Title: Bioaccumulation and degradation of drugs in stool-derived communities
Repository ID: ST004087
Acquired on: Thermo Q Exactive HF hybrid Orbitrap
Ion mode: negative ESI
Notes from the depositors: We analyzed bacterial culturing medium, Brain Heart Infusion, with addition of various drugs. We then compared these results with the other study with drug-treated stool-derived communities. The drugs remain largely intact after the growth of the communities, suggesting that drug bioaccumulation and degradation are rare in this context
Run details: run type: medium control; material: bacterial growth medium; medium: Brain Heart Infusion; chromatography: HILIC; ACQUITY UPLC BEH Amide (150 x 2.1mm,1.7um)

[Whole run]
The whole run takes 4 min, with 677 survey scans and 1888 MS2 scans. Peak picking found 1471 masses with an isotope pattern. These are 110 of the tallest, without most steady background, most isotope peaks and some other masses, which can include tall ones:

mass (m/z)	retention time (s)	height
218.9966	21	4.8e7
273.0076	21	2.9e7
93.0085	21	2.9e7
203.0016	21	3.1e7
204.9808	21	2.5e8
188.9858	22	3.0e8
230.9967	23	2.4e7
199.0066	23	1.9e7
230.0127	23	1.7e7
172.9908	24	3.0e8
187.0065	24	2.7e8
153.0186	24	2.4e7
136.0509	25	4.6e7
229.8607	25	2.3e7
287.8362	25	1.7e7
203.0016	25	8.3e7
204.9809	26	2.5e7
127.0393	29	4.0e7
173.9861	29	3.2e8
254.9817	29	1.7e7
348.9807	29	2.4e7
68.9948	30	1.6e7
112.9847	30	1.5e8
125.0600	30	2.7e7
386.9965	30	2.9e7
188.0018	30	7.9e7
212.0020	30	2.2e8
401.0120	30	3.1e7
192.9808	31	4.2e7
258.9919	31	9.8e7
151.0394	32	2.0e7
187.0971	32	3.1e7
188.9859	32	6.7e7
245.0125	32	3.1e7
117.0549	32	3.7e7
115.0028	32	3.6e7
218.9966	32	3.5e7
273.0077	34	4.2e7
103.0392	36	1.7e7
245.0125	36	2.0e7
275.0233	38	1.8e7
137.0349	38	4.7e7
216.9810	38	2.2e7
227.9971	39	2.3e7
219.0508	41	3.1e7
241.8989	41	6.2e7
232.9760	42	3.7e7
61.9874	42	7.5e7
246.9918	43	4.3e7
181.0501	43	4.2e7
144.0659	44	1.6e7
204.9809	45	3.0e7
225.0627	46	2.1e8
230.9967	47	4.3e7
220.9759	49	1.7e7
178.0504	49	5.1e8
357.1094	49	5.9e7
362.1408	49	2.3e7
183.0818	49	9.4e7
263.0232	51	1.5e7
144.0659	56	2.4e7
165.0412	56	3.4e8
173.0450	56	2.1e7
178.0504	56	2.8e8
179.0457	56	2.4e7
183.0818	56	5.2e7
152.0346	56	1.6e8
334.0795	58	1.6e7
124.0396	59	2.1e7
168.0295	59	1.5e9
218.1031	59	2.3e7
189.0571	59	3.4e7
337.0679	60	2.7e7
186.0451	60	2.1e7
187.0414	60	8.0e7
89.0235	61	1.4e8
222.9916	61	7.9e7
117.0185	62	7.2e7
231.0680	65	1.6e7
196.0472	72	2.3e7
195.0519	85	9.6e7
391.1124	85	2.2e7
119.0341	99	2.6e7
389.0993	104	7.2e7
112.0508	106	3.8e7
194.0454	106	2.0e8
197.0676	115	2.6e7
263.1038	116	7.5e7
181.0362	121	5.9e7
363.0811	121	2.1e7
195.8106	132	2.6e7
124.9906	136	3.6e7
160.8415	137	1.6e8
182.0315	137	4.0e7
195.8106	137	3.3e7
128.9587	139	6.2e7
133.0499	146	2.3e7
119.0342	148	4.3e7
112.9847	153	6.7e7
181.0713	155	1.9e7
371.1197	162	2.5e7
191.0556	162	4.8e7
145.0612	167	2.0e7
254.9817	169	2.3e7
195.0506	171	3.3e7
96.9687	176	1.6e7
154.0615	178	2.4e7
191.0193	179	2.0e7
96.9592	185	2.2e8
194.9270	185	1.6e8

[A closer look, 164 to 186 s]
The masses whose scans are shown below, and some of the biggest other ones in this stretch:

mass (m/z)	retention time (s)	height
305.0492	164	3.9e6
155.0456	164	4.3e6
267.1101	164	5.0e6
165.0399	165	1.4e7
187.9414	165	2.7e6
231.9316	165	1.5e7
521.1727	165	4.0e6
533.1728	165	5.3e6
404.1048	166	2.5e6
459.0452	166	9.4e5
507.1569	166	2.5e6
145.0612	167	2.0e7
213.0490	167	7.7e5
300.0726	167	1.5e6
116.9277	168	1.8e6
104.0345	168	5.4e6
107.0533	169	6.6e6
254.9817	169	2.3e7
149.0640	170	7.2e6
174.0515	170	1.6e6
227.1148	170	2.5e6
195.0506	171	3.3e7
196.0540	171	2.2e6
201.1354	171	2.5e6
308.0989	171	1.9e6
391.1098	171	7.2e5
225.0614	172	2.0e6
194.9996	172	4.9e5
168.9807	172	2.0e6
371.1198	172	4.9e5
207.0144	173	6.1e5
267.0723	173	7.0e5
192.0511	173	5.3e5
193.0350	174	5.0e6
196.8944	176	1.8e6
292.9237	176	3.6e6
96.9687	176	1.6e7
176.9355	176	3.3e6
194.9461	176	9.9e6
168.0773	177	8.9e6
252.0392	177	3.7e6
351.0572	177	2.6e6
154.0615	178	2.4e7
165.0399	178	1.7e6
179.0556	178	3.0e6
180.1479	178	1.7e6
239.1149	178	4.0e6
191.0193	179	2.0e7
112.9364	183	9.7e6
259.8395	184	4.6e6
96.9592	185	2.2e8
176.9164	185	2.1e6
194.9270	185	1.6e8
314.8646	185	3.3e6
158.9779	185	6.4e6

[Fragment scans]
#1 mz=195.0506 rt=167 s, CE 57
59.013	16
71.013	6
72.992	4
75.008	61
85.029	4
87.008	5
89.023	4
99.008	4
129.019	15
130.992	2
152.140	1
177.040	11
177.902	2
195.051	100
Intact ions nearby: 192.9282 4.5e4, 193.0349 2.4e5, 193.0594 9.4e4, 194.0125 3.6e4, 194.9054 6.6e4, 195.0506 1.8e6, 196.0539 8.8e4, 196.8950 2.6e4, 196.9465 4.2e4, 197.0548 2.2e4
[M-H]- of C6H12O7. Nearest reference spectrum Gluconic acid, O=C(O)C(O)C(O)C(O)C(O)CO; the fit is partial, so an isomer is as likely. A positional isomer or stereoisomer could give the same spectrum. Class: Organic oxygen compounds > Organooxygen compounds.
Peak formulas, by exact mass: 59.013 = C2H3O2- (C4H8O5 lost); 71.013 = C3H3O2- (C3H8O5 lost); 72.992 = C2HO3- (C4H10O4 lost); 75.008 = C2H3O3- (C4H8O4 lost); 85.029 = C4H5O2- (C2H6O5 lost); 87.008 = C3H3O3- (C3H8O4 lost); 89.023 = C3H5O3- (C3H6O4 lost); 99.008 = C4H3O3-; 129.019 = C5H5O4-; 177.040 = C6H9O6- (H2O lost); 195.051 = C6H11O7- precursor

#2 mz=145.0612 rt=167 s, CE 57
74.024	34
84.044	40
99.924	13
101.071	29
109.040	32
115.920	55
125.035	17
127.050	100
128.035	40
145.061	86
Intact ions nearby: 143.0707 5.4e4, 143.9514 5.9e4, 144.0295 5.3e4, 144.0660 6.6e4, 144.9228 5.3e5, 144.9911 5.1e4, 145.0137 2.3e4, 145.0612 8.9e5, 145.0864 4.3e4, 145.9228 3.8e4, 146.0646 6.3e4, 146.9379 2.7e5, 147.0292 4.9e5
Level 2: Glutamine | C5H10N2O3 | [M-H]- | NC(=O)CCC(N)C(=O)O Alternative with the same formula: Ala-gly (CC(N)C(=O)NCC(=O)O). Compound class: Carboxylic acids and derivatives.
Peak formulas, by exact mass: 74.024 = C2H4NO2- (C3H5NO lost); 84.044 = C4H6NO- (CH3NO2 lost); 101.071 = C4H9N2O- (CO2 lost); 109.040 = C5H5N2O- (2 H2O lost); 127.050 = C5H7N2O2- (H2O lost); 128.035 = C5H6NO3- (NH3 lost); 145.061 = C5H9N2O3- precursor

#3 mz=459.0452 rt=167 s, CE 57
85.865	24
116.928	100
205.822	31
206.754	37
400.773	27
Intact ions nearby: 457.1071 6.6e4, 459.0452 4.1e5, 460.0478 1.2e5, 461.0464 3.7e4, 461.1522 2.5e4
Reads as inorganic or metal-containing ion.

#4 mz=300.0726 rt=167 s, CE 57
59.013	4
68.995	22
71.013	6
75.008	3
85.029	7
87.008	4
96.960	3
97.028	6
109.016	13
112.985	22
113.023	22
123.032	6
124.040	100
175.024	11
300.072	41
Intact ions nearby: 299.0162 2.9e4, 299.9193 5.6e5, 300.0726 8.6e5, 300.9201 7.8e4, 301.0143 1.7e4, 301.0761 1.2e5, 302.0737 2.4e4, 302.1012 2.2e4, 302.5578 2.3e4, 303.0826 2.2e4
Best ion formula, uncertain: C12H14NO8-.
Peak formulas, by exact mass: 59.013 = C2H3O2-; 71.013 = C3H3O2-; 85.029 = C4H5O2-; 97.028 = C5H5O2-; 113.023 = C5H5O3- (C7H9NO5 lost); 124.040 = C6H6NO2- (C6H8O6 lost); 175.024 = C6H7O6- (C6H7NO2 lost); 300.072 = C12H14NO8- precursor

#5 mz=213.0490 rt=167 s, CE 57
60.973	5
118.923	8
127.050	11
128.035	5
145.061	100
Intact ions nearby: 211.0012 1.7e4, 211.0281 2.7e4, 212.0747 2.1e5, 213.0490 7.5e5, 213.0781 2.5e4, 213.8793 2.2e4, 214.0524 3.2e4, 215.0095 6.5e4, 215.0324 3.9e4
Comes out with scan 2, and the two masses fit one molecule, C5H10N2O3, as [M-H]- there and [M-H+HCOONa]- here. That would make the ion C6H10N2NaO5-.
Peak formulas, by exact mass: 127.050 = C5H7N2O2- (CH3NaO3 lost); 128.035 = C5H6NO3- (CH4NNaO2 lost); 145.061 = C5H9N2O3- (CHNaO2 lost)

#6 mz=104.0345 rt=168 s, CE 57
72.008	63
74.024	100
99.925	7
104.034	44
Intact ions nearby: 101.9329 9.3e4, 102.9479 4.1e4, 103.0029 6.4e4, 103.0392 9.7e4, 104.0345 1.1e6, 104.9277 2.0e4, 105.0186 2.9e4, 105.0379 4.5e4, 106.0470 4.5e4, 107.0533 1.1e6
C3H7NO3, seen as [M-H]-; assigned to SERINE, NC(CO)C(=O)O. Class: Carboxylic acids and derivatives.
Peak formulas, by exact mass: 72.008 = C2H2NO2- (CH4O lost); 74.024 = C2H4NO2- glycinate; 104.034 = C3H6NO3- precursor
Ranked candidates for C3H7NO3 [M-H]-: 0.92 SERINE, NC(CO)C(=O)O; 0.08 not listed

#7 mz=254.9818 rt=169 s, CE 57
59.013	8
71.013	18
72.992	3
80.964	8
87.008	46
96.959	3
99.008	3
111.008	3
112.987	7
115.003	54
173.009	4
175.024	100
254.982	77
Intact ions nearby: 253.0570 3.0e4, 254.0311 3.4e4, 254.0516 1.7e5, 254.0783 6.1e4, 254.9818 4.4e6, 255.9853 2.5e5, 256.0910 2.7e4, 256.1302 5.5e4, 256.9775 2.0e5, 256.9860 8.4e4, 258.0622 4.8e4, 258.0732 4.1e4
C6H7O9S-; most likely C6H8O9S as [M-H]-. No structure assigned.
Peak formulas, by exact mass: 59.013 = C2H3O2- (C4H4O7S lost); 71.013 = C3H3O2- (C3H4O7S lost); 80.964 = HO3S- (C6H6O6 lost); 87.008 = C3H3O3- (C3H4O6S lost); 112.987 = C4HO4- (C2H6O5S lost); 115.003 = C4H3O4- (C2H4O5S lost); 175.024 = C6H7O6- (SO3 lost); 254.982 = C6H7O9S- precursor
Ranked candidates for C6H8O9S [M-H]-: 0.08 ascorbic acid 2-sulfate, O=C1OC(C(O)CO)C(O)=C1OS(=O)(=O)O; 0.08 Ascorbic acid 3-sulfate, O=C1OC(C(O)CO)C(OS(=O)(=O)O)=C1O; 0.84 not listed

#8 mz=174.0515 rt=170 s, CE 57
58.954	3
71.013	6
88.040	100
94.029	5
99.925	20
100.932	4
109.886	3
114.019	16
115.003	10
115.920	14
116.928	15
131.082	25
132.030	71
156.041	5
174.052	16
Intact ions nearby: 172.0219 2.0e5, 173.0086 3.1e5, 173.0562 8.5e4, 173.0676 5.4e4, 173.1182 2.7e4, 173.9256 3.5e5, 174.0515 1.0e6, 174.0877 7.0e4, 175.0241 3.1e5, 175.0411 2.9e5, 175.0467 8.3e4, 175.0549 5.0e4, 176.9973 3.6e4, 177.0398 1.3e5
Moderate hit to Guanidinosuccinate, N=C(N)NC(CC(=O)O)C(=O)O; C5H9N3O4 as [M-H]-. The formula is firmer than the structure. (Organic acids and derivatives / Carboxylic acids and derivatives).
Peak formulas, by exact mass: 71.013 = C3H3O2- (C2H5N3O2 lost); 88.040 = C3H6NO2- (C2H2N2O2 lost); 114.019 = C4H4NO3- (CH4N2O lost); 115.003 = C4H3O4- (CH5N3 lost); 132.030 = C4H6NO4- (CH2N2 lost); 156.041 = C5H6N3O3- (H2O lost); 174.052 = C5H8N3O4- precursor

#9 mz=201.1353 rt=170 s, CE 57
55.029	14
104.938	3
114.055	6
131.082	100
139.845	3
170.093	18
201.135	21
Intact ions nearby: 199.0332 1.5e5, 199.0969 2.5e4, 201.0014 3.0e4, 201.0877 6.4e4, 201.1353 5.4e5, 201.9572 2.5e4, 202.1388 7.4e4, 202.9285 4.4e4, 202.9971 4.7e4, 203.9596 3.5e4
Tentatively Symmetric dimethylarginine, CN=C(NC)NCCCC(N)C(=O)O (C8H18N4O2, [M-H]-). Class: Carboxylic acids and derivatives.
Peak formulas, by exact mass: 55.029 = C2H3N2- (C6H14N2O2 lost); 114.055 = C5H8NO2- (C3H9N3 lost); 131.082 = C5H11N2O2- (C3H6N2 lost); 170.093 = C7H12N3O2- (CH5N lost); 201.135 = C8H17N4O2- precursor
Ranked candidates for C8H18N4O2 [M-H]-: 0.55 Symmetric dimethylarginine, CN=C(NC)NCCCC(N)C(=O)O; 0.24 N,N-dimethylarginine, [H]N=C(NCCCC(N)C(=O)O)N(C)C; 0.21 not listed

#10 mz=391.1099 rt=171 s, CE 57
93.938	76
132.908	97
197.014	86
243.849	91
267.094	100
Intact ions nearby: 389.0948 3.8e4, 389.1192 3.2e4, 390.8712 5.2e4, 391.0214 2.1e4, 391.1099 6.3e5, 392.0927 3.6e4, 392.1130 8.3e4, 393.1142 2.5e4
The ion is C12H23O14-. This ion alone may not settle the call. Some main peaks are unassigned, so the spectrum may be mixed.

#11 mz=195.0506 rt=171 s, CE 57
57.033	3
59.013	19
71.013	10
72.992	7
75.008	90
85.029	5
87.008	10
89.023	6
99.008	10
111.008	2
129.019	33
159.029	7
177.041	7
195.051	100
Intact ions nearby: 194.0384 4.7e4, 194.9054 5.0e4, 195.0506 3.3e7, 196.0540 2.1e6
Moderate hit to Gluconic acid, O=C(O)C(O)C(O)C(O)C(O)CO; C6H12O7 as [M-H]-. The formula is firmer than the structure. Class: Organic oxygen compounds / Organooxygen compounds.
Peak formulas, by exact mass: 57.033 = C3H5O- (C3H6O6 lost); 59.013 = C2H3O2- (C4H8O5 lost); 71.013 = C3H3O2- (C3H8O5 lost); 72.992 = C2HO3- (C4H10O4 lost); 75.008 = C2H3O3- (C4H8O4 lost); 85.029 = C4H5O2- (C2H6O5 lost); 87.008 = C3H3O3- (C3H8O4 lost); 89.023 = C3H5O3- (C3H6O4 lost); 99.008 = C4H3O3-; 129.019 = C5H5O4-; 159.029 = C6H7O5- (2 H2O lost); 177.041 = C6H9O6- (H2O lost); 195.051 = C6H11O7- precursor

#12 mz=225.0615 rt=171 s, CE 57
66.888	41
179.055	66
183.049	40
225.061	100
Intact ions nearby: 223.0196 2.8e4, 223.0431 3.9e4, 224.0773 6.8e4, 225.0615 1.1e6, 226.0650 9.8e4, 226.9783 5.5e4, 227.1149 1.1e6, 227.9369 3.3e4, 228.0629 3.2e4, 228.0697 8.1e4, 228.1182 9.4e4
The ion is C7H13O8-.
Peak formulas, by exact mass: 179.055 = C6H11O6- (CH2O2 lost); 183.049 = C5H11O7- (C2H2O lost); 225.061 = C7H13O8- precursor

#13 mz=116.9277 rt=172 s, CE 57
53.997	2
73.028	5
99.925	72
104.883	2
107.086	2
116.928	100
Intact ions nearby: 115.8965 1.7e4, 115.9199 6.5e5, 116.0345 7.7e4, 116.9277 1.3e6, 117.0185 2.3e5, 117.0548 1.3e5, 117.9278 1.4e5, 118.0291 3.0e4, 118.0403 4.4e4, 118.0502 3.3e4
Reads as inorganic or metal-containing ion.

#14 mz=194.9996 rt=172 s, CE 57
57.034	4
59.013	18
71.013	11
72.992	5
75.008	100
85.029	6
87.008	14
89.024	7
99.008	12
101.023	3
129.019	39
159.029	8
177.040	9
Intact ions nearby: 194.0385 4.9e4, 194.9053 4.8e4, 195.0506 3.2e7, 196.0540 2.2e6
No confident match or formula. The spectrum may be mixed.

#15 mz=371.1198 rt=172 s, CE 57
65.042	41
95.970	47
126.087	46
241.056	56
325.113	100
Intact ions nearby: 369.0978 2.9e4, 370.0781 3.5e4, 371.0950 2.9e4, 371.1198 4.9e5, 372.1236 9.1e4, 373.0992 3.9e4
Best ion formula, uncertain: C13H23O12-. This scan alone may not settle the call.
Peak formulas, by exact mass: 241.056 = C7H13O9- (C6H10O3 lost); 325.113 = C12H21O10- (CH2O2 lost)

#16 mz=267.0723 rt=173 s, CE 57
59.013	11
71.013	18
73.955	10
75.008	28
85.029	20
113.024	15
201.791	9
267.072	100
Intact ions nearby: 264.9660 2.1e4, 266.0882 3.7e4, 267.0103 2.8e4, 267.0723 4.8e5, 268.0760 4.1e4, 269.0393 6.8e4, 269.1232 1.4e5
C9H15O9-; most likely C9H16O9 as [M-H]-. No structure assigned.
Peak formulas, by exact mass: 59.013 = C2H3O2-; 71.013 = C3H3O2- (C6H12O7 lost); 75.008 = C2H3O3- (C7H12O6 lost); 85.029 = C4H5O2- (C5H10O7 lost); 113.024 = C5H5O3- (C4H10O6 lost); 267.072 = C9H15O9- precursor
Ranked candidates for C9H16O9 [M-H]-: 0.06 O=C(O)C1OC(OCC(O)CO)C(O)C(O)C1O (in silico); 0.05 O=C(O)C1OC(C(O)C(O)CO)C(O)C(O)C1O; 0.04 O=C(O)C1OC(OC(CO)CO)C(O)C(O)C1O (in silico); 0.85 not listed

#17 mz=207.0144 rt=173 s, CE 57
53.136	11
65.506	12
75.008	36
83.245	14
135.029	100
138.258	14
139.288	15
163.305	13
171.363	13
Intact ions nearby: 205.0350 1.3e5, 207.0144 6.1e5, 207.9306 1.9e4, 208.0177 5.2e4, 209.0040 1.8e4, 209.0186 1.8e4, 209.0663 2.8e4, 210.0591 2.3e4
C6H7O8-; most likely C6H8O8 as [M-H]-. No structure assigned.
Peak formulas, by exact mass: 75.008 = C2H3O3- (C4H4O5 lost); 135.029 = C4H7O5- (C2O3 lost)
Ranked candidates for C6H8O8 [M-H]-: 0.39 3,4-dihydroxy-2-oxalooxybutanoic acid, O=C(O)C(=O)OC(C(=O)O)C(O)CO; 0.61 not listed

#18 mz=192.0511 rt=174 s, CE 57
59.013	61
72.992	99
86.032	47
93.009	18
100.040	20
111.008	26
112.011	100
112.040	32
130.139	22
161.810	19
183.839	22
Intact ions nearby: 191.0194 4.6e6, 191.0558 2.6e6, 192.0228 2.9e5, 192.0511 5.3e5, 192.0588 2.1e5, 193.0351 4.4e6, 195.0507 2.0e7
Unassigned.

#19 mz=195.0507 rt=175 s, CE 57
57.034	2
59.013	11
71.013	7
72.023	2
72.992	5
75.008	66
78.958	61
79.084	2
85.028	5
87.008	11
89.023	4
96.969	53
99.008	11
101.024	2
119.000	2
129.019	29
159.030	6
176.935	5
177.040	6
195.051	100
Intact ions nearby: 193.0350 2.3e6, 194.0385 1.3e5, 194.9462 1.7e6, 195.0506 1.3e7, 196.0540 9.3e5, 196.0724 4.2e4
[M-H]- of C6H12O7; probably Gluconic acid, O=C(O)C(O)C(O)C(O)C(O)CO or a near isomer. Class: Organooxygen compounds.
Peak formulas, by exact mass: 59.013 = C2H3O2- (C4H8O5 lost); 71.013 = C3H3O2- (C3H8O5 lost); 72.992 = C2HO3- (C4H10O4 lost); 75.008 = C2H3O3- (C4H8O4 lost); 85.028 = C4H5O2- (C2H6O5 lost); 87.008 = C3H3O3- (C3H8O4 lost); 89.023 = C3H5O3- (C3H6O4 lost); 99.008 = C4H3O3-; 129.019 = C5H5O4-; 159.030 = C6H7O5- (2 H2O lost); 177.040 = C6H9O6- (H2O lost); 195.051 = C6H11O7- precursor

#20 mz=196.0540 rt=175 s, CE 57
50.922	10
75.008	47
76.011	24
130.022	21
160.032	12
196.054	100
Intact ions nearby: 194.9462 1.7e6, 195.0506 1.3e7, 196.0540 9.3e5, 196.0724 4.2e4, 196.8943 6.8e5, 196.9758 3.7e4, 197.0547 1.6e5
The ion is C6H11O7-. What was isolated is the M+1 isotope of that ion.

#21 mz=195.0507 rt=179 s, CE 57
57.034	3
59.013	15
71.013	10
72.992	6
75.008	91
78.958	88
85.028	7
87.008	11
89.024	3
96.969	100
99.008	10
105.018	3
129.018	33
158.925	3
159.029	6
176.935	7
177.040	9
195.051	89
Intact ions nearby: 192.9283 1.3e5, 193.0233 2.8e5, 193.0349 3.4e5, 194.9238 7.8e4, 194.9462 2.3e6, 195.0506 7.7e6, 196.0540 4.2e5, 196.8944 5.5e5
[M-H]- of C6H12O7; probably Gluconic acid, O=C(O)C(O)C(O)C(O)C(O)CO or a near isomer.

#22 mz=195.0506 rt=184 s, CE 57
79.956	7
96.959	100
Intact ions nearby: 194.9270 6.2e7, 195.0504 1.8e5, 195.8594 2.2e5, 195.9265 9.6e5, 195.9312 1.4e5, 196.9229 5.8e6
The ion is C6H11O7-. This scan alone may not settle the call. Some main peaks are unassigned, so the spectrum may be mixed. The spectrum may be mixed.

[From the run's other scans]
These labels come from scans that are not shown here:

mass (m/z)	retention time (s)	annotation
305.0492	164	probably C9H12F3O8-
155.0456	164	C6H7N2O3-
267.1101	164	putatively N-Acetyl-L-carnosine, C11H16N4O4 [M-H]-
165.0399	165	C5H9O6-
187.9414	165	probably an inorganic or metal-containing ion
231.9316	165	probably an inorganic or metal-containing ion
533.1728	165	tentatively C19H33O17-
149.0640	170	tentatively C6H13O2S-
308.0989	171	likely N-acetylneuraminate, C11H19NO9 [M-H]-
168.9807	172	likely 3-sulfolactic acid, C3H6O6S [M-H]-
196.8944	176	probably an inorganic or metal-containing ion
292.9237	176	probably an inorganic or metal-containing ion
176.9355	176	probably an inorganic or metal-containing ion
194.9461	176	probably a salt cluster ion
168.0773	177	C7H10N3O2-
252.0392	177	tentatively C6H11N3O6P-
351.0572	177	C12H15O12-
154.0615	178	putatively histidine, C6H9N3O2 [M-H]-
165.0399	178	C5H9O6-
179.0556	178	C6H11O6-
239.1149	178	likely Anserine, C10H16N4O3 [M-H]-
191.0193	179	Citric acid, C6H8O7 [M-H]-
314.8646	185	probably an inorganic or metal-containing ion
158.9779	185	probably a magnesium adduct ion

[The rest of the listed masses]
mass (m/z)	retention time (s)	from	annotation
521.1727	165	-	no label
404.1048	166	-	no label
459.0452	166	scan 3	probably an inorganic or metal-containing ion
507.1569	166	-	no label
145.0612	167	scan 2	putatively Glutamine or an isomer, C5H10N2O3 [M-H]-
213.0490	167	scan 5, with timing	probably [M-H+HCOONa]- of the molecule that gives 145.0612 (putatively Glutamine or an isomer)
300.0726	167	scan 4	tentatively C12H14NO8-
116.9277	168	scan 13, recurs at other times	probably an inorganic or metal-containing ion (perhaps background, or a peak's tail)
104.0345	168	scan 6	SERINE, C3H7NO3 [M-H]-
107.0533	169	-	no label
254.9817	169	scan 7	probably C6H8O9S [M-H]-
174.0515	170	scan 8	tentatively Guanidinosuccinate or an isomer, C5H9N3O4 [M-H]-
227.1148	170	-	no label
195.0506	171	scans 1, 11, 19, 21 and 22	likely Gluconic acid or an isomer, C6H12O7 [M-H]-
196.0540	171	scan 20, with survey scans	probably an isotope peak of 195.0506
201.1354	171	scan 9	tentatively Symmetric dimethylarginine, C8H18N4O2 [M-H]-
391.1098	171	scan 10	probably C12H23O14- (the spectrum may be mixed)
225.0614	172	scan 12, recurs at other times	C7H13O8- (perhaps background, or a peak's tail)
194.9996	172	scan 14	no label
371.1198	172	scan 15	tentatively C13H23O12-
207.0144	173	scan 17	probably C6H8O8 [M-H]-
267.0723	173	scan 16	probably C9H16O9 [M-H]-
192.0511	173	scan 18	no label
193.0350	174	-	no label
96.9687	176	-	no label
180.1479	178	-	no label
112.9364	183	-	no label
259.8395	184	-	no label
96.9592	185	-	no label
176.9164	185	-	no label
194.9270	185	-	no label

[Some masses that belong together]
- At 167 s, 2 masses probably come from one molecule, putatively Glutamine or an isomer (C5H10N2O3): 145.0612 [M-H]- and 213.0490 [M-H+HCOONa]-.